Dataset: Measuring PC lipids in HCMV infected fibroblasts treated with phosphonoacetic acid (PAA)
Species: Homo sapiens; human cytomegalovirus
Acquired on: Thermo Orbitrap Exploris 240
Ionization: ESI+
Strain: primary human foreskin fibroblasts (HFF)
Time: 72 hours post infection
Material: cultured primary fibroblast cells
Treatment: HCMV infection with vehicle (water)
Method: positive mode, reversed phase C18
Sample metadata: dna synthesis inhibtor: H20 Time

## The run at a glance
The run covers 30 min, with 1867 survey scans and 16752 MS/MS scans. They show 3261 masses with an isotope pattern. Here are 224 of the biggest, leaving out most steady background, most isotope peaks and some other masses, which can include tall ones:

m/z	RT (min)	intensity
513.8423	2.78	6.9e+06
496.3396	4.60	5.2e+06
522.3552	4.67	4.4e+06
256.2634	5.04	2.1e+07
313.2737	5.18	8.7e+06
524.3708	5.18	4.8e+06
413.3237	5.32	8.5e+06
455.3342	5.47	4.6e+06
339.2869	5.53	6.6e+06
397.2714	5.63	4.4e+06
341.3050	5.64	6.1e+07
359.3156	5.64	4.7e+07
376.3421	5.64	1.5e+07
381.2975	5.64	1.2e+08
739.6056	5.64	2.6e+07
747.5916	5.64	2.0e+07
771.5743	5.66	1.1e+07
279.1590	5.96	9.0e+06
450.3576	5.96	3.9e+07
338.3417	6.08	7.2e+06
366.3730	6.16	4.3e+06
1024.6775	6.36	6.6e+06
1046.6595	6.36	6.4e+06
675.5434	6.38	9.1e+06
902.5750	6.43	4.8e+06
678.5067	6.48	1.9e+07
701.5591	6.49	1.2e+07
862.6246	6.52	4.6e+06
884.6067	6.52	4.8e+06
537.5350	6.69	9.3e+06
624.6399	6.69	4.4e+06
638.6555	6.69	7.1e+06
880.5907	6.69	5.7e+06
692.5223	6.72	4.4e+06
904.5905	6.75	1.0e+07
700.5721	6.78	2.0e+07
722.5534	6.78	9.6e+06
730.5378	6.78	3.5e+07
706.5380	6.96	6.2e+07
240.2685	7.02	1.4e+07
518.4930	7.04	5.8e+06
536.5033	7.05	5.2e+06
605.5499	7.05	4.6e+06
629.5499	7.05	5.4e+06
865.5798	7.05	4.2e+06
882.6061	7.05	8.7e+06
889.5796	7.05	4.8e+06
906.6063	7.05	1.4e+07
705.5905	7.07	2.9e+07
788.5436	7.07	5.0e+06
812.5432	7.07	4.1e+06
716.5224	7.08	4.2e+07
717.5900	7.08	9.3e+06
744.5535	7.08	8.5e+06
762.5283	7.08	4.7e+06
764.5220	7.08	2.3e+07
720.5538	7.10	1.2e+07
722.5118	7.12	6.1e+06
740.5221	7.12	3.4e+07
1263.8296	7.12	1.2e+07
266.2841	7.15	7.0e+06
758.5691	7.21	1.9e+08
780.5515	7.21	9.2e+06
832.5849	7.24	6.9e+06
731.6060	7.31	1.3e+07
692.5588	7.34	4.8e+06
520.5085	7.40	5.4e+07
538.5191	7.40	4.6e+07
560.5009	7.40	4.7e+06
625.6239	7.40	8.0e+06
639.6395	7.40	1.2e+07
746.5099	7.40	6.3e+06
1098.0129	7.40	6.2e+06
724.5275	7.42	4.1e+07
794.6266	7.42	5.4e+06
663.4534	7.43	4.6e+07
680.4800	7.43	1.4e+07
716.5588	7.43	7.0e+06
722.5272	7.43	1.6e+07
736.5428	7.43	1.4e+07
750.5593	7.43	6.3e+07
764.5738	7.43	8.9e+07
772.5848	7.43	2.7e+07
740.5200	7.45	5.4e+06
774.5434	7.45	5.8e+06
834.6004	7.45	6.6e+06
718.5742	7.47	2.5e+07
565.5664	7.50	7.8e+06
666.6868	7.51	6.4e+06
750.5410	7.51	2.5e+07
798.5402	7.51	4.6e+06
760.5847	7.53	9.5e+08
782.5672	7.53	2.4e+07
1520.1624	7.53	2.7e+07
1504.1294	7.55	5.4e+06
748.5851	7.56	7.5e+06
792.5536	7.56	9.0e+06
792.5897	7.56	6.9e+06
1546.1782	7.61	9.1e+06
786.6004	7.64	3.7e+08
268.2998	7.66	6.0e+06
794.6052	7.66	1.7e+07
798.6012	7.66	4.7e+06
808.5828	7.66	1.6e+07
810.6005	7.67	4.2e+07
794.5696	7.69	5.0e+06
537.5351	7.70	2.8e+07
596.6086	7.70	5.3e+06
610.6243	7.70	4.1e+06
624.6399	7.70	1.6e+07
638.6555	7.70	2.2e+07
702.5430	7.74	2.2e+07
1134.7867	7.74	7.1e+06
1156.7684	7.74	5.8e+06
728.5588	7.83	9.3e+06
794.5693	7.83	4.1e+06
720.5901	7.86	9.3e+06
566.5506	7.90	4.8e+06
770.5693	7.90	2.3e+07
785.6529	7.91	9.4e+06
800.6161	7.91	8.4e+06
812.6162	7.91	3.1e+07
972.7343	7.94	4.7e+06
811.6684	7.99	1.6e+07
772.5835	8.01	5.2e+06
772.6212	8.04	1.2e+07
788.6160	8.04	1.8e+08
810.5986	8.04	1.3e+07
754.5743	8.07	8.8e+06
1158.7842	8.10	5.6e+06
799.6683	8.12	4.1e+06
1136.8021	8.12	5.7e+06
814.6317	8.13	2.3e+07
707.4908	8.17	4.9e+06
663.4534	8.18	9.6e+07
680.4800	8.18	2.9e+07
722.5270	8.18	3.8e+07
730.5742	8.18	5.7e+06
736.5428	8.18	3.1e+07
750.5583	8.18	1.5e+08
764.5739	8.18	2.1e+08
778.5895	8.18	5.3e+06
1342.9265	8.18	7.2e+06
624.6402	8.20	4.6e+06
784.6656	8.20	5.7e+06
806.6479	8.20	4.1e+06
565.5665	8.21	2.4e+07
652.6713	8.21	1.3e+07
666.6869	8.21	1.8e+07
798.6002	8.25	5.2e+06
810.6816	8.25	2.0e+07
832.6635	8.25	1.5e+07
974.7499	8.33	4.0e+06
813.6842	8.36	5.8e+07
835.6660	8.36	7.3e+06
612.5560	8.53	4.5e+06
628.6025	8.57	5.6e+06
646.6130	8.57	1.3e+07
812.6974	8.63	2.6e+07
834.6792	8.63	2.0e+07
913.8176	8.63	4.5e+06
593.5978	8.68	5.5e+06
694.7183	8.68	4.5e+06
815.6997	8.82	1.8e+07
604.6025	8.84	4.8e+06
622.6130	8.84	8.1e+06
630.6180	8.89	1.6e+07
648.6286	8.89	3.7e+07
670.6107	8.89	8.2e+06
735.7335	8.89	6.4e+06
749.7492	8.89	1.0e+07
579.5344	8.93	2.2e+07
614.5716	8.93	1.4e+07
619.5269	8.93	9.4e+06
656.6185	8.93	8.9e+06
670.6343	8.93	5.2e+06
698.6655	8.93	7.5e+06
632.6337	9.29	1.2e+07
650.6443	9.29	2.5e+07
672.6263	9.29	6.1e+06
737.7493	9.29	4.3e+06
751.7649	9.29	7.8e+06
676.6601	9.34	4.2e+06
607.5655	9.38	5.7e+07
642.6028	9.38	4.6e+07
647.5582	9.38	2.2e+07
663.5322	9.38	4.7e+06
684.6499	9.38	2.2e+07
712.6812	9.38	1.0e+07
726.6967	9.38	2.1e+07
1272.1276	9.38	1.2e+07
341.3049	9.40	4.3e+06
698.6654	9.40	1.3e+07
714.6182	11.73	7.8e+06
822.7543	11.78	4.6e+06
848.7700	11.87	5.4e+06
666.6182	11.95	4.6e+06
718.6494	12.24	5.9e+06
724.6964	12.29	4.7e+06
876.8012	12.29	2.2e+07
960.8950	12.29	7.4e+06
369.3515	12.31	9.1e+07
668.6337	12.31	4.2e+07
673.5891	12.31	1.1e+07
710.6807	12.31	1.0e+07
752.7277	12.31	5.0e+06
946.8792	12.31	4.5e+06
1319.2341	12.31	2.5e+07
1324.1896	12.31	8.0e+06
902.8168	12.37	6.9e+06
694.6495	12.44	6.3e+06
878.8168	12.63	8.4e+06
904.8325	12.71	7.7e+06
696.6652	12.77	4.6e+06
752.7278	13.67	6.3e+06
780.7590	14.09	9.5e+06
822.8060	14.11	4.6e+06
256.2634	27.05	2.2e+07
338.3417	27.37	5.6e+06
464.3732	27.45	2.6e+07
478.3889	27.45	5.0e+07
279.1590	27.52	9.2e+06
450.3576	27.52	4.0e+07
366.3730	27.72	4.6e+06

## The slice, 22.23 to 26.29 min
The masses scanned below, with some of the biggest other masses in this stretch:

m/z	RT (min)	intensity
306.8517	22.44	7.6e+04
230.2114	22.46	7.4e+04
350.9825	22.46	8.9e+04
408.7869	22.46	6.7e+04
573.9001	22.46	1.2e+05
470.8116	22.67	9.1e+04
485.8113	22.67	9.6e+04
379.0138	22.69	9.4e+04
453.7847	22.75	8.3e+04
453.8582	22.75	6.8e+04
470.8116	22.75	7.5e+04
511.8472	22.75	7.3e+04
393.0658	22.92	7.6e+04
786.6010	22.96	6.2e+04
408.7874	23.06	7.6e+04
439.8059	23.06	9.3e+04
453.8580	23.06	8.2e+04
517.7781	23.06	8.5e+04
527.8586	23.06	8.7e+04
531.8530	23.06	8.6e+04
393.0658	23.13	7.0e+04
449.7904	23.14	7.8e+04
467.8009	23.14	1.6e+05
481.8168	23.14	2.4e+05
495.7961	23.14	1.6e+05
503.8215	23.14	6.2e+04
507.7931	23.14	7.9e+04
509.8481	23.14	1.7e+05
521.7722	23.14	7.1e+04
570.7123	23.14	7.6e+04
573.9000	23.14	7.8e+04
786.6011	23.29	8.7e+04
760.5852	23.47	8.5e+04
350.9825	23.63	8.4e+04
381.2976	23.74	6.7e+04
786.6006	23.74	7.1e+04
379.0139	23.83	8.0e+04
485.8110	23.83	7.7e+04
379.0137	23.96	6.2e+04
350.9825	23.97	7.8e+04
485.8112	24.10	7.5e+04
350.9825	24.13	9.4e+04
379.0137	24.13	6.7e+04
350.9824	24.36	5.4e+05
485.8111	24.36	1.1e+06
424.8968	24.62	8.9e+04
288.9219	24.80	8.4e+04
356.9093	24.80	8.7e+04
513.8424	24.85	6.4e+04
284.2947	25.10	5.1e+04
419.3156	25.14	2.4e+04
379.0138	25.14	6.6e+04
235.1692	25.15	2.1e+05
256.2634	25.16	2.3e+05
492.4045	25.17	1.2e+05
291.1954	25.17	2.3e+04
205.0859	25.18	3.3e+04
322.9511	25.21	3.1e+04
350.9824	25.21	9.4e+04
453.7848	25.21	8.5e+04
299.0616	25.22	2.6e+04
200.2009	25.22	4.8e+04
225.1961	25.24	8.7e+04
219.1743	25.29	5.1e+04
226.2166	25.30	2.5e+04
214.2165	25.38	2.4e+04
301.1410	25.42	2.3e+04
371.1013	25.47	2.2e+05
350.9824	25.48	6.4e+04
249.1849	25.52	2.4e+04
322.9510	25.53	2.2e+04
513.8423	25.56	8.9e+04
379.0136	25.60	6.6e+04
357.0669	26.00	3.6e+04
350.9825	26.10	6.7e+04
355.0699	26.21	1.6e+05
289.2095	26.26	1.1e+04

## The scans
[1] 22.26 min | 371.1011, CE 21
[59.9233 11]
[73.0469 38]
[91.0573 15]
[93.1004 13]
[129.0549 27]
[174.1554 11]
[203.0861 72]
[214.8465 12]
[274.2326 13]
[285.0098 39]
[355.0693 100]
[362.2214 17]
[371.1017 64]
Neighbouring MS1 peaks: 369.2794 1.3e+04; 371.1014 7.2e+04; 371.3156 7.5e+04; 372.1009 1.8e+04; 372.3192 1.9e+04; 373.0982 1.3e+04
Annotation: Reads as siloxane background ion. (p = 0.95) The spectrum may be mixed.

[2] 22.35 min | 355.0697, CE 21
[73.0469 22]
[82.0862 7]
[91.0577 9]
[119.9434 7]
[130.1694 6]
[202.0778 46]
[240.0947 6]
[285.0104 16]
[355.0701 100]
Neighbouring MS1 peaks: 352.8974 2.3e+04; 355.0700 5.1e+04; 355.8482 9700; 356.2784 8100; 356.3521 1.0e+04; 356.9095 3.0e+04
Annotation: Reads as siloxane background ion. (p = 0.95)

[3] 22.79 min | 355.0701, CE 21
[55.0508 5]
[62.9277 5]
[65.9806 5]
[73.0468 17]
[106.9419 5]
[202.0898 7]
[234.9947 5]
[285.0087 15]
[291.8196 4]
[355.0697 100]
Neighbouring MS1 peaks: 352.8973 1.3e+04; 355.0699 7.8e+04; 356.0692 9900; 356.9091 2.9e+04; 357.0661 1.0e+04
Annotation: Reads as siloxane background ion. A better scan would help confirm this. (p = 0.93)

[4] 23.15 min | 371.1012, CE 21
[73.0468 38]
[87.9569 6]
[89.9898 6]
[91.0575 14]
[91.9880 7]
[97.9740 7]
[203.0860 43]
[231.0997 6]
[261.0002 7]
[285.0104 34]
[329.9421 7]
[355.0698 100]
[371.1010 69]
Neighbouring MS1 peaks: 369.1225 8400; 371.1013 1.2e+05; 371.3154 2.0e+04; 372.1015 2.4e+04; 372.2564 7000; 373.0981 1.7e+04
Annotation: Reads as siloxane background ion. (p = 0.95)

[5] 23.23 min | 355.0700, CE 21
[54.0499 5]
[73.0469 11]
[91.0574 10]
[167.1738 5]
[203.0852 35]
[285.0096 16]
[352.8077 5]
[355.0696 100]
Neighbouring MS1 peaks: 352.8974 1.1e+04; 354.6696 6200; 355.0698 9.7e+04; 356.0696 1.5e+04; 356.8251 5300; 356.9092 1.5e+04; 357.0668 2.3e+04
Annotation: Reads as siloxane background ion. (p = 0.95)

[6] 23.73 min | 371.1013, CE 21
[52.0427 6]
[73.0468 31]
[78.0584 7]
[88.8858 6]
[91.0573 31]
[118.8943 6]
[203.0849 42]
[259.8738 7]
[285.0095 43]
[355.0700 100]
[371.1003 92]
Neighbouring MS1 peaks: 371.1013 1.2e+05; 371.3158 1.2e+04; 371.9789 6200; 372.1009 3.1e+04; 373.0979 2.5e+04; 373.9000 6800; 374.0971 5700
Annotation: Reads as siloxane background ion. (p = 0.95)

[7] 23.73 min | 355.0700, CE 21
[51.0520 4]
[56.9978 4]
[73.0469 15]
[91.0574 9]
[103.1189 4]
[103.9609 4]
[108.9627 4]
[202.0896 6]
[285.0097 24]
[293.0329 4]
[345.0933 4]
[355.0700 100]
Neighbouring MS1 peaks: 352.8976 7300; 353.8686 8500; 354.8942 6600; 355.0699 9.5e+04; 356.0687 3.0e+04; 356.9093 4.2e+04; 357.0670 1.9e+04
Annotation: Reads as siloxane background ion. (p = 0.95)

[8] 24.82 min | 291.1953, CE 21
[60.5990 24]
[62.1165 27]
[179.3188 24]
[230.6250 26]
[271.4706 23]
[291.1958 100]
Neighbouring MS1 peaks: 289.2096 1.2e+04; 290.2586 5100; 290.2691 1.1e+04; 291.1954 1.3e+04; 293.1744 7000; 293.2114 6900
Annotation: Ion formula probably C18H27O3+. This ion alone may not settle the call.

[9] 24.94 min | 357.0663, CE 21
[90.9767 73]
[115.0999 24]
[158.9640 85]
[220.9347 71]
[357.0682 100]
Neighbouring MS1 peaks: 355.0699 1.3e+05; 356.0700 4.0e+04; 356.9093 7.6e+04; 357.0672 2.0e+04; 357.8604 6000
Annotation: Reads as inorganic or metal-containing ion. (p = 0.65) The spectrum may be mixed.

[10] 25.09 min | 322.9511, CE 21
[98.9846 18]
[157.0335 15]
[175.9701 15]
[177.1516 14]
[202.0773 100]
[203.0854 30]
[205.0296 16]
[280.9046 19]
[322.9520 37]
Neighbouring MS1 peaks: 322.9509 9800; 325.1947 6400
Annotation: Reads as inorganic or metal-containing ion. A better scan would help confirm this. (p = 0.78)

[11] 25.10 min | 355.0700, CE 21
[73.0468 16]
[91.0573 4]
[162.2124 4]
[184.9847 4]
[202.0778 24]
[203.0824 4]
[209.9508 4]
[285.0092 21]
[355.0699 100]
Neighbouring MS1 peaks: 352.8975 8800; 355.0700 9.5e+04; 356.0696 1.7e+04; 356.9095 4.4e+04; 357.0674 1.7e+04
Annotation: Reads as siloxane background ion. (p = 0.95)

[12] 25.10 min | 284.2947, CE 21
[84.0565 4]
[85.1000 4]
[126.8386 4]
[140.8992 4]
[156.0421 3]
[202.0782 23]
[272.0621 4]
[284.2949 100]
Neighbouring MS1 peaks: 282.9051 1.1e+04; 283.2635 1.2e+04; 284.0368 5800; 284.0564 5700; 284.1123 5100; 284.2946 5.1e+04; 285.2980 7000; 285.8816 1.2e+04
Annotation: Ion formula probably C18H38NO+.

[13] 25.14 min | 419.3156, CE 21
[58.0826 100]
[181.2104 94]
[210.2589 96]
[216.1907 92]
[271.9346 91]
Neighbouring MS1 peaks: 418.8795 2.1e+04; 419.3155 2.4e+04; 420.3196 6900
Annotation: Ion formula probably C26H43O4+. Much of the strong signal is not assigned to this ion.

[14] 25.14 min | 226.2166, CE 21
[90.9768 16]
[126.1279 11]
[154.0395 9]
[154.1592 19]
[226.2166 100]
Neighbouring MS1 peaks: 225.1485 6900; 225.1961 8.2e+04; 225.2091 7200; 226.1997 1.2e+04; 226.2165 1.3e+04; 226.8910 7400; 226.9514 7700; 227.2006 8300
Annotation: Ion C14H28NO+, likely [M+H]+ of C14H27NO; structure open. (p = 0.82) The spectrum may be mixed.
Peak assignments:
- m/z 226.2166 precursor
- m/z 154.1592 C10H20N+ loss of C4H8O
- m/z 126.1279 C8H16N+

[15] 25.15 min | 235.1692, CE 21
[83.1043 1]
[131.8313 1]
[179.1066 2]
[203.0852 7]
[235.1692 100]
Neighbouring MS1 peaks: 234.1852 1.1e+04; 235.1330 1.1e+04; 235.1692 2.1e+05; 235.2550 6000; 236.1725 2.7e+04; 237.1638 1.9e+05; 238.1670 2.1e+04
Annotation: Ion formula probably C15H23O2+.

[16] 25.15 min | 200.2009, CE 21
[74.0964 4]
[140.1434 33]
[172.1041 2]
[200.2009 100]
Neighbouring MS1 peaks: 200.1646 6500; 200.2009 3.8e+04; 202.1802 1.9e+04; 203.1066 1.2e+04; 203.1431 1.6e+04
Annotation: Ion C12H26NO+, likely [M+H]+ of C12H25NO; structure open. (p = 0.76).
Peak assignments:
- m/z 200.2009 precursor
- m/z 140.1434 C9H18N+ loss of C3H8O
- m/z 74.0964 C4H12N+

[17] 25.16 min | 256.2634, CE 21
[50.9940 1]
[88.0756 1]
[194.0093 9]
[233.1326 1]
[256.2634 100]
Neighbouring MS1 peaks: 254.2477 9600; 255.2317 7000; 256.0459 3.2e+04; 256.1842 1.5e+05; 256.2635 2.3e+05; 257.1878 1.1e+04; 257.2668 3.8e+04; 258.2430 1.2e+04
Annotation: Ion formula probably C16H34NO+.

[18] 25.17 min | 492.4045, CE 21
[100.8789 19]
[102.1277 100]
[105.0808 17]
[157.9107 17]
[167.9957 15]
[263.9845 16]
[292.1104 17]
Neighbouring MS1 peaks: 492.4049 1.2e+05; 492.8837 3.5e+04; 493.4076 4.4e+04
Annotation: Ion formula probably C30H54NO4+. A better scan would help confirm this. Much of the strong signal is not assigned to this ion.

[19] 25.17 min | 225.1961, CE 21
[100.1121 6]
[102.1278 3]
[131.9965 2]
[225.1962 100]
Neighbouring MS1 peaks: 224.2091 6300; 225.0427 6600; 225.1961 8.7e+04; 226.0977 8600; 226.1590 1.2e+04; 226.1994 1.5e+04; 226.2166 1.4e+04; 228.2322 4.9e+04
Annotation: Ion C13H25N2O+, likely [M+H]+ of C13H24N2O; structure open. (p = 0.71).
Peak assignments:
- m/z 225.1962 precursor
- m/z 102.1278 C6H16N+
- m/z 100.1121 C6H14N+
Ranked candidates for C13H24N2O [M+H]+:
- Dicyclohexylurea, O=C(NC1CCCCC1)NC1CCCCC1: 0.36
- other: 0.64

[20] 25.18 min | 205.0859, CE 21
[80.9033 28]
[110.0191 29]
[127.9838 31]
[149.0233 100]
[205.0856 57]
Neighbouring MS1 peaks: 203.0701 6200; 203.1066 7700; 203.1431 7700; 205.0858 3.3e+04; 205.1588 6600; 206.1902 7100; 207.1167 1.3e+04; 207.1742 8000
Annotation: Ion formula probably C12H13O3+. (p = 0.66).
Peak assignments:
- m/z 205.0856 precursor
- m/z 149.0233 C8H5O3+ loss of C4H8

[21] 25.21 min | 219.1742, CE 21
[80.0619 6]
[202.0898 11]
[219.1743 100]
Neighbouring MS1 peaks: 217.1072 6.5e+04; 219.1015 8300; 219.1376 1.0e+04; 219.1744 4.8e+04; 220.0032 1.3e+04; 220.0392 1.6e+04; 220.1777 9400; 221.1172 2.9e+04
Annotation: Ion formula probably C15H23O+. A better scan would help confirm this.

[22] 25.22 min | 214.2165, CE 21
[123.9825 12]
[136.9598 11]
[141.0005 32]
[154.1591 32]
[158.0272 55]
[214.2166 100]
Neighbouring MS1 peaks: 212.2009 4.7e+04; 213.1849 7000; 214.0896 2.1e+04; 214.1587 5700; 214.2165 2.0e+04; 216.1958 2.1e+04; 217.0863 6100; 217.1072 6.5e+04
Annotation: Ion formula probably C13H28NO+. The spectrum may be mixed.

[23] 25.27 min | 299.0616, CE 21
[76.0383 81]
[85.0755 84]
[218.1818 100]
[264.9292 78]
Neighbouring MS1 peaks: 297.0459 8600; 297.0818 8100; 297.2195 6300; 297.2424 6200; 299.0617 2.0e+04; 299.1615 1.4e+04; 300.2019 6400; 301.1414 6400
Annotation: Ion formula probably C20H12OP+. Possibly formed in the source.

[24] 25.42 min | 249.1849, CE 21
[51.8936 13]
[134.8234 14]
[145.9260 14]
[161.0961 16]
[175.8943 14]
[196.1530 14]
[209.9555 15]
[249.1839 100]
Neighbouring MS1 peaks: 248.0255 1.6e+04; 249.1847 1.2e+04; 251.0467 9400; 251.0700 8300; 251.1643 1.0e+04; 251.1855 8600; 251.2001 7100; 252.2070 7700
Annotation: Ion formula probably C16H25O2+.

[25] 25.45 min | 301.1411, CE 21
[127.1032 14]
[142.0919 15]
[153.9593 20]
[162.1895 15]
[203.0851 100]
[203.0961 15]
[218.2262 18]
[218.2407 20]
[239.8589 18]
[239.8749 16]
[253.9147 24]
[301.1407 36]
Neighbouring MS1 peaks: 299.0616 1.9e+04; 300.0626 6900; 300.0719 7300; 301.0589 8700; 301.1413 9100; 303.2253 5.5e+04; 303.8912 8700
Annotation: Ion formula probably C16H22NaO4+. This ion alone may not settle the call.

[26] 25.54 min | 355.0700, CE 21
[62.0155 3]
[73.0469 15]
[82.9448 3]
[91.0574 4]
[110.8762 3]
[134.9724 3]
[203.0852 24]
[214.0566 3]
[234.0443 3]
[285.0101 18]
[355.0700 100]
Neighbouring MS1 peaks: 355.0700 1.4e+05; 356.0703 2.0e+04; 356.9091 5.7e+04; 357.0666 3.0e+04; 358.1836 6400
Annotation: Reads as siloxane background ion. (p = 0.95)

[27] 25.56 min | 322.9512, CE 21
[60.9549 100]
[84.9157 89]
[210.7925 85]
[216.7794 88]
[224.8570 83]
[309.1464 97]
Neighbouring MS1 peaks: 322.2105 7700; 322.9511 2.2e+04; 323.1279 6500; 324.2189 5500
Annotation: Reads as inorganic or metal-containing ion. (p = 0.65)

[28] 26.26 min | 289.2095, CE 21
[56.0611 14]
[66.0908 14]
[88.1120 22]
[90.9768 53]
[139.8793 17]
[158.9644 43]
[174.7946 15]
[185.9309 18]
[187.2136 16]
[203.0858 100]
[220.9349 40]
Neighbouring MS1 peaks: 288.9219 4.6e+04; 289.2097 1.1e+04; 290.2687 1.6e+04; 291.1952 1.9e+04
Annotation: Reads as inorganic or metal-containing ion. A better scan would help confirm this. (p = 0.78) The spectrum may be mixed.

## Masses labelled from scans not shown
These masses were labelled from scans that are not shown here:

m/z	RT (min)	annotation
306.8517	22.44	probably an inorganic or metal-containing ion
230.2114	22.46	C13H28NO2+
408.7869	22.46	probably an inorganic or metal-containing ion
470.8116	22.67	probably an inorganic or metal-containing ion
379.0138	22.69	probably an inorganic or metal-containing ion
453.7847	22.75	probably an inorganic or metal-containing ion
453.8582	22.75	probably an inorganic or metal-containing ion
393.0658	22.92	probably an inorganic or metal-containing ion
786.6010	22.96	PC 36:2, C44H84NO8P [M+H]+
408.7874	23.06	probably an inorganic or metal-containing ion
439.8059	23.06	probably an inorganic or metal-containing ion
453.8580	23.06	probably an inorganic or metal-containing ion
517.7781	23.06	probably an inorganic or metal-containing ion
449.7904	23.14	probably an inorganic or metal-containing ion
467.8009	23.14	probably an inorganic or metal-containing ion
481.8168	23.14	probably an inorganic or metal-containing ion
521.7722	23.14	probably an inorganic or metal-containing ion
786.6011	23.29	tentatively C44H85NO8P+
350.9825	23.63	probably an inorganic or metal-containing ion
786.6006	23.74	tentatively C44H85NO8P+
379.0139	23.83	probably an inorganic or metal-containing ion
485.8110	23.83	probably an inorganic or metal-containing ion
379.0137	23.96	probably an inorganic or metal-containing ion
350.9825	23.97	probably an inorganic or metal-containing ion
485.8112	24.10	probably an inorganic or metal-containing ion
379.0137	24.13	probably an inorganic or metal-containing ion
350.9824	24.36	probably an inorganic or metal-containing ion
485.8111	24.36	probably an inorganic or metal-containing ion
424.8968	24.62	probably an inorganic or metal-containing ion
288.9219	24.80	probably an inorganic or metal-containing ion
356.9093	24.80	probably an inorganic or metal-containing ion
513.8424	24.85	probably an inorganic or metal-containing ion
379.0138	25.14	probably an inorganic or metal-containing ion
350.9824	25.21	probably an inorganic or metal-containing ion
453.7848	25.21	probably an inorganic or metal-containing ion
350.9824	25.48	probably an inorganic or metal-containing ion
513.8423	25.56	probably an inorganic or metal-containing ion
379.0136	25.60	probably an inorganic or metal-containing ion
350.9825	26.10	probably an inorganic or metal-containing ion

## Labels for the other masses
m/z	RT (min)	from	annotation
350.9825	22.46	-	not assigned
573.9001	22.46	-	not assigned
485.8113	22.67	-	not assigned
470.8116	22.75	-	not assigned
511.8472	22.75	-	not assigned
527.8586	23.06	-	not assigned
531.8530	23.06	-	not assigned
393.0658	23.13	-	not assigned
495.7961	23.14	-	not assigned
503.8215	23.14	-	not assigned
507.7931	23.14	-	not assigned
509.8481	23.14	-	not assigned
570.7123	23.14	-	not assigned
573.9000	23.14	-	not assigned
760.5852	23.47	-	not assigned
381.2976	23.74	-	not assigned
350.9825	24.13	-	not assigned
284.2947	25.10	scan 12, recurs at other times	tentatively C18H38NO+ (perhaps background, or a peak's tail)
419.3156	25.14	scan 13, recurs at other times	tentatively C26H43O4+ (the spectrum may be mixed) (perhaps background, or a peak's tail)
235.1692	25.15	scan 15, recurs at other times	tentatively C15H23O2+ (perhaps background, or a peak's tail)
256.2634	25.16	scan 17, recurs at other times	tentatively C16H34NO+ (perhaps background, or a peak's tail)
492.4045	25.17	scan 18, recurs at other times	tentatively C30H54NO4+ (the spectrum may be mixed) (perhaps background, or a peak's tail)
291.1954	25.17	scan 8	tentatively C18H27O3+
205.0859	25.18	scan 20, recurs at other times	tentatively C12H13O3+ (perhaps background, or a peak's tail)
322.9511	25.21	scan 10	probably an inorganic or metal-containing ion
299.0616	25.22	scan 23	tentatively C20H12OP+
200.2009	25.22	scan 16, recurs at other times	probably C12H25NO [M+H]+ (perhaps background, or a peak's tail)
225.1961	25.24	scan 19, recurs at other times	probably C13H24N2O [M+H]+ (perhaps background, or a peak's tail)
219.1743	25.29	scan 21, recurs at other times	tentatively C15H23O+ (perhaps background, or a peak's tail)
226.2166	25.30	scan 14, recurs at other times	probably C14H27NO [M+H]+ (the spectrum may be mixed) (perhaps background, or a peak's tail)
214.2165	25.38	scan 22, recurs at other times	tentatively C13H28NO+ (the spectrum may be mixed) (perhaps background, or a peak's tail)
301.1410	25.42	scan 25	tentatively C16H22NaO4+
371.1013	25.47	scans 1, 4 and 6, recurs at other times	probably a siloxane background ion (perhaps background, or a peak's tail)
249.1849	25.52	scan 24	tentatively C16H25O2+
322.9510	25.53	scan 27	probably an inorganic or metal-containing ion
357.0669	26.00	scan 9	probably an inorganic or metal-containing ion
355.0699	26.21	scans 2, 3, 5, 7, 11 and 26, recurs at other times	probably a siloxane background ion (perhaps background, or a peak's tail)
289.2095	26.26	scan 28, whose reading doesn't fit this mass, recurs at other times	not assigned (perhaps background, or a peak's tail)